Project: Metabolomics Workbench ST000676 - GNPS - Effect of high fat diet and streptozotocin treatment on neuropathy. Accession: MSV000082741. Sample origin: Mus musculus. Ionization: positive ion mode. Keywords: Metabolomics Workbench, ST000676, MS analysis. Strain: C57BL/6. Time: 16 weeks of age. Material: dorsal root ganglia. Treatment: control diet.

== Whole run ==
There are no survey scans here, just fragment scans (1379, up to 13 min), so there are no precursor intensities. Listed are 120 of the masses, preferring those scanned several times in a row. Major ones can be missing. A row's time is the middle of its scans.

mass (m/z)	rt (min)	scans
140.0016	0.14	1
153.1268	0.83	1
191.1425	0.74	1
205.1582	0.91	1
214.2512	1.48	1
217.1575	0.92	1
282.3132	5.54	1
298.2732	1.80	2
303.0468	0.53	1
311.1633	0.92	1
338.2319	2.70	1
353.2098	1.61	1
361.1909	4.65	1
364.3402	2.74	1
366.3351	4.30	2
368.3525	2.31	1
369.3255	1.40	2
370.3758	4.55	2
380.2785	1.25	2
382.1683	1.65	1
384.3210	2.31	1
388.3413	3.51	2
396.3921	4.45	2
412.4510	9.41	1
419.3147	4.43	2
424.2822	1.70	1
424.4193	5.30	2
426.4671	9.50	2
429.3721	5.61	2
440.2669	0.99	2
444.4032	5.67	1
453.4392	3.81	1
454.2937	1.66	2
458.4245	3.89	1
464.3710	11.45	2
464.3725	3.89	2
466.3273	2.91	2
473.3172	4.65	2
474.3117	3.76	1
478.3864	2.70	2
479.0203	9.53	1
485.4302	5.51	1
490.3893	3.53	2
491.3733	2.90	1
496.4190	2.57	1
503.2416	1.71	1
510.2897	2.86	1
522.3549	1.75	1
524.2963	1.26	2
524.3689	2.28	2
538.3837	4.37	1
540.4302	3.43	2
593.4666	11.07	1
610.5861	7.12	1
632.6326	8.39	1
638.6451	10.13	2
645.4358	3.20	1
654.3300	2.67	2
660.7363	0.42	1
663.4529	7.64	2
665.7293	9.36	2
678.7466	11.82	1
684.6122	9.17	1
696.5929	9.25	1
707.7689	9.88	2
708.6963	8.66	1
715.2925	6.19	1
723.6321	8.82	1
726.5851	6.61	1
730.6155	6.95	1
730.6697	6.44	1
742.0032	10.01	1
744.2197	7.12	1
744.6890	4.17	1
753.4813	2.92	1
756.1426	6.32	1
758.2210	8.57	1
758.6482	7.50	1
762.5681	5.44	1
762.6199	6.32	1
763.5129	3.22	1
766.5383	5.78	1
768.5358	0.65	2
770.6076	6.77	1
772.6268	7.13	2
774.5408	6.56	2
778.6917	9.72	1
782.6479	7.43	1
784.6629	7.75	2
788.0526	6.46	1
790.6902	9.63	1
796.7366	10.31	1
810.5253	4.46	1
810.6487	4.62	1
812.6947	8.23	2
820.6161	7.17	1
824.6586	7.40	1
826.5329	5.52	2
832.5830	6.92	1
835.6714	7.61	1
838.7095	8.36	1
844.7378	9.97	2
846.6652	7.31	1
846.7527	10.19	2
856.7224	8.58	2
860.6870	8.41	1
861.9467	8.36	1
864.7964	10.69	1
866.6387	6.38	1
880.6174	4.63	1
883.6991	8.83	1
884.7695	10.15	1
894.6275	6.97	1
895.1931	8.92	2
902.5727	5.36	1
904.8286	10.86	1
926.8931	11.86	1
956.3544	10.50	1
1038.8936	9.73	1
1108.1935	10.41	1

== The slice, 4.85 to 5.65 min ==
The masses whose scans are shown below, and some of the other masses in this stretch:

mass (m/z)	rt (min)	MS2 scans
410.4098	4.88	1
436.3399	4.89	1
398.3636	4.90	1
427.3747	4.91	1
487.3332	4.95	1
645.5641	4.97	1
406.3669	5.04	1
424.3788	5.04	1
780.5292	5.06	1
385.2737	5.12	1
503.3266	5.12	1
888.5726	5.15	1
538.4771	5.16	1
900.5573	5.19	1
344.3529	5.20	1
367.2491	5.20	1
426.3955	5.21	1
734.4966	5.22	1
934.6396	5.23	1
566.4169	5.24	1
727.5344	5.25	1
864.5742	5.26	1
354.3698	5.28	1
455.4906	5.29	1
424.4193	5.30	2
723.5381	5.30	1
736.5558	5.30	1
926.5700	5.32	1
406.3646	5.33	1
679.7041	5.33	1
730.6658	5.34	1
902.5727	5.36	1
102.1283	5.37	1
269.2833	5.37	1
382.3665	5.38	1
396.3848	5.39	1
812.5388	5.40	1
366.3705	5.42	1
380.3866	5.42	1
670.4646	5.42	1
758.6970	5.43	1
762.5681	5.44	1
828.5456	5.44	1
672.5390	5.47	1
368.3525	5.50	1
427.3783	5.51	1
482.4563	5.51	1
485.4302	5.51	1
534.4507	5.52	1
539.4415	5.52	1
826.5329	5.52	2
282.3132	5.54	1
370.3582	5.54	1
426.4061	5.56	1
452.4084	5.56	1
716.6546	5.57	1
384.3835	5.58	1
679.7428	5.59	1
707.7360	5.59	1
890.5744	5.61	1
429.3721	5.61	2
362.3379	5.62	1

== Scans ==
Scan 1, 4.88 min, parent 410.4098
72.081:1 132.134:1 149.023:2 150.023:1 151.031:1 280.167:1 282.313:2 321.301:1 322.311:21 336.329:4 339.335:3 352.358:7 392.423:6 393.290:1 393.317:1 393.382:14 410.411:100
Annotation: Ion C25H52N3O+, likely [M+H]+ of C25H51N3O; structure open. Likely class: Carboximidic acids and derivatives.
Annotated peaks:
  322.311 C21H40NO+ loss of C4H12N2
  339.335 C21H43N2O+ loss of C4H9N
  352.358 C23H46NO+ loss of C2H6N2
  393.382 C25H49N2O+ loss of NH3
  410.411 C25H52N3O+ precursor

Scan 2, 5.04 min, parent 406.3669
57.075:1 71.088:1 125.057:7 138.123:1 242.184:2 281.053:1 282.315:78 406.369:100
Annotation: Ion C26H48NO2+, likely [M+H]+ of C26H47NO2; structure open.
Annotated peaks:
  282.315 C19H40N+
  406.369 C26H48NO2+ precursor

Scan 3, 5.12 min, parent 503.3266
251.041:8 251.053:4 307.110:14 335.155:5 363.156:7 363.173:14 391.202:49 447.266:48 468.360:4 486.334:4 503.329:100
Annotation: Best ion formula, uncertain: C30H48O4P+.
Annotated peaks:
  307.110 C16H20O4P+
  363.173 C20H28O4P+
  391.202 C22H32O4P+
  447.266 C26H40O4P+ loss of C4H8
  503.329 C30H48O4P+ precursor
Structure candidates for C30H47O4P [M+H]+, most likely first:
  44% bis(2,4-ditert-butylphenyl) ethyl phosphate, CCOP(=O)(Oc1ccc(C(C)(C)C)cc1C(C)(C)C)Oc1ccc(C(C)(C)C)cc1C(C)(C)C
  3% bis(4-tert-butyl-2-pentylphenyl) hydrogen phosphate, CCCCCc1cc(C(C)(C)C)ccc1OP(=O)(O)Oc1ccc(C(C)(C)C)cc1CCCCC
  53% not listed

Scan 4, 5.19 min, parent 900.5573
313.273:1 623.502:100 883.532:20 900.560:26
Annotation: Ion C47H83NO13P+, likely [M+NH4]+ of C47H79O13P; structure open. Likely class: Glycerophospholipids.
Annotated peaks:
  883.532 C47H80O13P+ loss of NH3
  900.560 C47H83NO13P+ precursor

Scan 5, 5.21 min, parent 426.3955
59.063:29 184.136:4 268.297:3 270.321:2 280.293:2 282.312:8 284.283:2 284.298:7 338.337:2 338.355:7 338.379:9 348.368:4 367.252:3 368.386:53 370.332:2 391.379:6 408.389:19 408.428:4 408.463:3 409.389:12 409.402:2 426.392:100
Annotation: Best ion formula, uncertain: C26H52NO3+. This scan alone may not settle the call.

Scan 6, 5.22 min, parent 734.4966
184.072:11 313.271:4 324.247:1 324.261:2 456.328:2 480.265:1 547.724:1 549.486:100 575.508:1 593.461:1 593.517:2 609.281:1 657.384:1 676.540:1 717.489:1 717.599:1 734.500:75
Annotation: phosphatidylserine; PS 32:1; C38H72NO10P; [M+H]+.
Annotated peaks:
  549.486 C35H65O4+
  734.500 C38H73NO10P+ precursor

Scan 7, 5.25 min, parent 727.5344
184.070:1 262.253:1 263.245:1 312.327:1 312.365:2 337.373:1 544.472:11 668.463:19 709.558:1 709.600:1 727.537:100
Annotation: Likely the lipid SM 33:1;O3 (C38H77N2O7P, [M+Na]+).
Annotated peaks:
  263.245 C15H32N2Na+
  668.463 C35H68NNaO7P+ loss of C3H9N
  727.537 C38H77N2NaO7P+ precursor

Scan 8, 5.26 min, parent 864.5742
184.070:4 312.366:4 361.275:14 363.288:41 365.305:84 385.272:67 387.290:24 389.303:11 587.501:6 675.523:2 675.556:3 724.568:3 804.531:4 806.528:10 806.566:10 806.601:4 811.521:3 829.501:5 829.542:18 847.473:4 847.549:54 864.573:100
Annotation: Best ion formula, uncertain: C48H83NO10P+.
Annotated peaks:
  361.275 C23H37O3+
  363.288 C23H39O3+
  365.305 C23H41O3+
  387.290 C25H39O3+
  389.303 C25H41O3+
  587.501 C38H67O4+
  675.556 C42H75O6+
  806.528 C45H77NO9P+ loss of C3H6O
  806.566 C46H81NO8P+ loss of C2H2O2
  847.549 C48H80O10P+ loss of NH3
  864.573 C48H83NO10P+ precursor

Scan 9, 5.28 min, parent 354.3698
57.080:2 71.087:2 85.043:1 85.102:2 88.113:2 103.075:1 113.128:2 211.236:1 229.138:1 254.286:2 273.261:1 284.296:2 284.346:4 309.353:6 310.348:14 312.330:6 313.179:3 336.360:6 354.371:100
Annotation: Mass differences fit H2O to 336.360. Small ions: 103.075 C5H11O2+, 88.113 C5H14N+.

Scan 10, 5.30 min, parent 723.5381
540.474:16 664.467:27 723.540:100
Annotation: Tentatively the lipid SM 34:2;O2 (C39H77N2O6P, [M+Na]+).
Annotated peaks:
  664.467 C36H68NNaO6P+ loss of C3H9N
  723.540 C39H77N2NaO6P+ precursor

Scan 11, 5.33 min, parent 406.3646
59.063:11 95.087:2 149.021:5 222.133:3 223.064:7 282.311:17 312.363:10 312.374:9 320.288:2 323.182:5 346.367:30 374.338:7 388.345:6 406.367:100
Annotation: The ion is C24H49NNaO2+. Another ion of the same compound would help confirm this.

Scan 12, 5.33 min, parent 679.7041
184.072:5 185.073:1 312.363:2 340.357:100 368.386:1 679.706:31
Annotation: Possibly a dimer of the ion at 340.357. Formula candidates: C44H91N2O2+ 0.15.

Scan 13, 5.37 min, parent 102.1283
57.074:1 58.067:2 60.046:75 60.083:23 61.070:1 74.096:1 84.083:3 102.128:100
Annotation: Best ion formula, uncertain: C6H16N+.

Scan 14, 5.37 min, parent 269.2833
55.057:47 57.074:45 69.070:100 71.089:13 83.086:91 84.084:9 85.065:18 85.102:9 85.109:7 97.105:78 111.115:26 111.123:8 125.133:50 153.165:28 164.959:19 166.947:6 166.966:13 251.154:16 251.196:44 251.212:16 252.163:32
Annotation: Best ion formula, uncertain: C18H37O+. This scan alone may not settle the call.

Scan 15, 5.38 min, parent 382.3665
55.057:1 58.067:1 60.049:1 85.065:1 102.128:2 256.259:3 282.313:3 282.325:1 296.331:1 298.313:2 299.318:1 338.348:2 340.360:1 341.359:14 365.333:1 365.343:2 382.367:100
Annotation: Best ion formula, uncertain: C24H48NO2+. This scan alone may not settle the call.

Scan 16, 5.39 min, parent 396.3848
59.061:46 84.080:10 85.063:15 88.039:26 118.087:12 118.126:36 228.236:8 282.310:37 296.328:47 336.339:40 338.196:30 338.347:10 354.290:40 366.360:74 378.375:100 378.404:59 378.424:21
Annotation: Mass differences fit H2O to 378.375. Small ions: 88.039 C3H6NO2+, 84.080 C5H10N+, 59.061 C2H7N2+.

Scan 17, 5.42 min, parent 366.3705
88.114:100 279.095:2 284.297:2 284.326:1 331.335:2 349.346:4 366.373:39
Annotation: The ion is C24H48NO+. This scan alone may not settle the call. Much of the strong signal is not assigned to this ion.

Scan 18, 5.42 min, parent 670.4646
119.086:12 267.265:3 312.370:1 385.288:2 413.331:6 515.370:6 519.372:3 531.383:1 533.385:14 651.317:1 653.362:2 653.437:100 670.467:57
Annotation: Mass differences fit NH3 to 653.437. Small ions: 119.086 C9H11+.

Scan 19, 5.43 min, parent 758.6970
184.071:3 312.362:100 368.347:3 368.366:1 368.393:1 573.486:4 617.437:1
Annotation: Formula candidates: C44H92N3O6+ 0.12.

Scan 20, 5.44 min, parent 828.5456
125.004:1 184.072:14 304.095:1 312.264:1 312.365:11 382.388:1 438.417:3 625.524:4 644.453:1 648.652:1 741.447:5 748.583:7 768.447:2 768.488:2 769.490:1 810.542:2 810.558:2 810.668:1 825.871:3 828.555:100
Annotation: Best ion formula, uncertain: C46H78NNaO8P+. The selected precursor is its M+2 isotope peak.

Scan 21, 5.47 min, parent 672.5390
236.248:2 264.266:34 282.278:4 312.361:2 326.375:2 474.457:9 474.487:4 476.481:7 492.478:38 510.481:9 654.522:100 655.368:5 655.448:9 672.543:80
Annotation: The ion is C38H74NO8+. This scan alone may not settle the call.

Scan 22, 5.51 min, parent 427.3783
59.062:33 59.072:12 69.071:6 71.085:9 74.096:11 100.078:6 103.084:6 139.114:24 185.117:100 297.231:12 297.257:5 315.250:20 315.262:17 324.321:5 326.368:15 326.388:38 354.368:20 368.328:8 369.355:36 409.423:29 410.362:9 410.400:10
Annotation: Small ions: 74.096 C4H12N+, 71.085 C5H11+, 69.071 C5H9+.

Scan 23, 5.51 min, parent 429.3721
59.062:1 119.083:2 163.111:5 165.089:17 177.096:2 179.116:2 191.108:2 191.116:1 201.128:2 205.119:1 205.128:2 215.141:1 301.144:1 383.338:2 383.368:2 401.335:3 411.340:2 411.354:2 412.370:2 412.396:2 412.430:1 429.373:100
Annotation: Best ion formula, uncertain: C29H49O2+.

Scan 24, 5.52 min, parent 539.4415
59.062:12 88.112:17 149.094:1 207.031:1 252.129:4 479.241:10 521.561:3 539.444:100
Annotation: The ion is C31H59N2O5+. Another ion of the same compound would help confirm this.

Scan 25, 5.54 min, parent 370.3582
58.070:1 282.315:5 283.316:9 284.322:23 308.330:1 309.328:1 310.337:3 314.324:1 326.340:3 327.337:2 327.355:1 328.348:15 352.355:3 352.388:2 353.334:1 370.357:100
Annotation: Mass differences fit C2H2O to 328.348, C2H4O2 to 310.337.

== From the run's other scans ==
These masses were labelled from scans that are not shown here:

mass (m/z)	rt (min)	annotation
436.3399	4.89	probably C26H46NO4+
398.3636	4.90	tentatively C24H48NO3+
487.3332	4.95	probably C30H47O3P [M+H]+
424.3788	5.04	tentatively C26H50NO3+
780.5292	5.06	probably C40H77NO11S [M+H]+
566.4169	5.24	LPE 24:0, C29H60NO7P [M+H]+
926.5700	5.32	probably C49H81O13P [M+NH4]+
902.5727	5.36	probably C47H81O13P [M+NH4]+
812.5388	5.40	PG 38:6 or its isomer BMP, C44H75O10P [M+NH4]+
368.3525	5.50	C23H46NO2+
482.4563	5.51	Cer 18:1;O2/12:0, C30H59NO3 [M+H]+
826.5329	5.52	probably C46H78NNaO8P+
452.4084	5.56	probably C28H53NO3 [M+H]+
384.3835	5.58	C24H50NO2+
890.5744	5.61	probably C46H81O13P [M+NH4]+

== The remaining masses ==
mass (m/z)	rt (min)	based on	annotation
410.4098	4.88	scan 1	probably C25H51N3O [M+H]+
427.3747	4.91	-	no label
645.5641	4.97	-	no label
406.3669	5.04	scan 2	probably C26H47NO2 [M+H]+
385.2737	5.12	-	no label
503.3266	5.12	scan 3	tentatively C30H48O4P+
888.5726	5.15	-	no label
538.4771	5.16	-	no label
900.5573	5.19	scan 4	probably C47H79O13P [M+NH4]+
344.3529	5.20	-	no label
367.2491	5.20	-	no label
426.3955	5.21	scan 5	tentatively C26H52NO3+
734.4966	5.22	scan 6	PS 32:1, C38H72NO10P [M+H]+
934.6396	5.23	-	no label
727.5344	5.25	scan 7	likely SM 33:1;O3, C38H77N2O7P [M+Na]+
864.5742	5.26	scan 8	tentatively C48H83NO10P+
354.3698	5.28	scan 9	no label
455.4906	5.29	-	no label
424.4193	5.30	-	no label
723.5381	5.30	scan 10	tentatively SM 34:2;O2, C39H77N2O6P [M+Na]+
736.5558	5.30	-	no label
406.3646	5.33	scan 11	probably C24H49NNaO2+
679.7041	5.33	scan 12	no label
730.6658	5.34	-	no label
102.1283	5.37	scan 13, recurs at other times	tentatively C6H16N+ (perhaps background, or a peak's tail)
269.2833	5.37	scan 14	tentatively C18H37O+
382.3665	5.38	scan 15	tentatively C24H48NO2+
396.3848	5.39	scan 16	no label
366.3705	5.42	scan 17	probably C24H48NO+ (the spectrum may be mixed)
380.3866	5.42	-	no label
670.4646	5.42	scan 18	no label
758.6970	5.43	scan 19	no label
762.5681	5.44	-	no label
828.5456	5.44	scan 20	perhaps an isotope peak of C46H78NNaO8P+
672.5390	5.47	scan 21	probably C38H74NO8+
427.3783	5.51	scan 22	no label
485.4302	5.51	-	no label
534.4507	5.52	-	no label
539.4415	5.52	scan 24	probably C31H59N2O5+
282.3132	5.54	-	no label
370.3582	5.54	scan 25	no label
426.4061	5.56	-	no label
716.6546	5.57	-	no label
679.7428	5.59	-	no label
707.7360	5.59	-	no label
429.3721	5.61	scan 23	tentatively C29H49O2+
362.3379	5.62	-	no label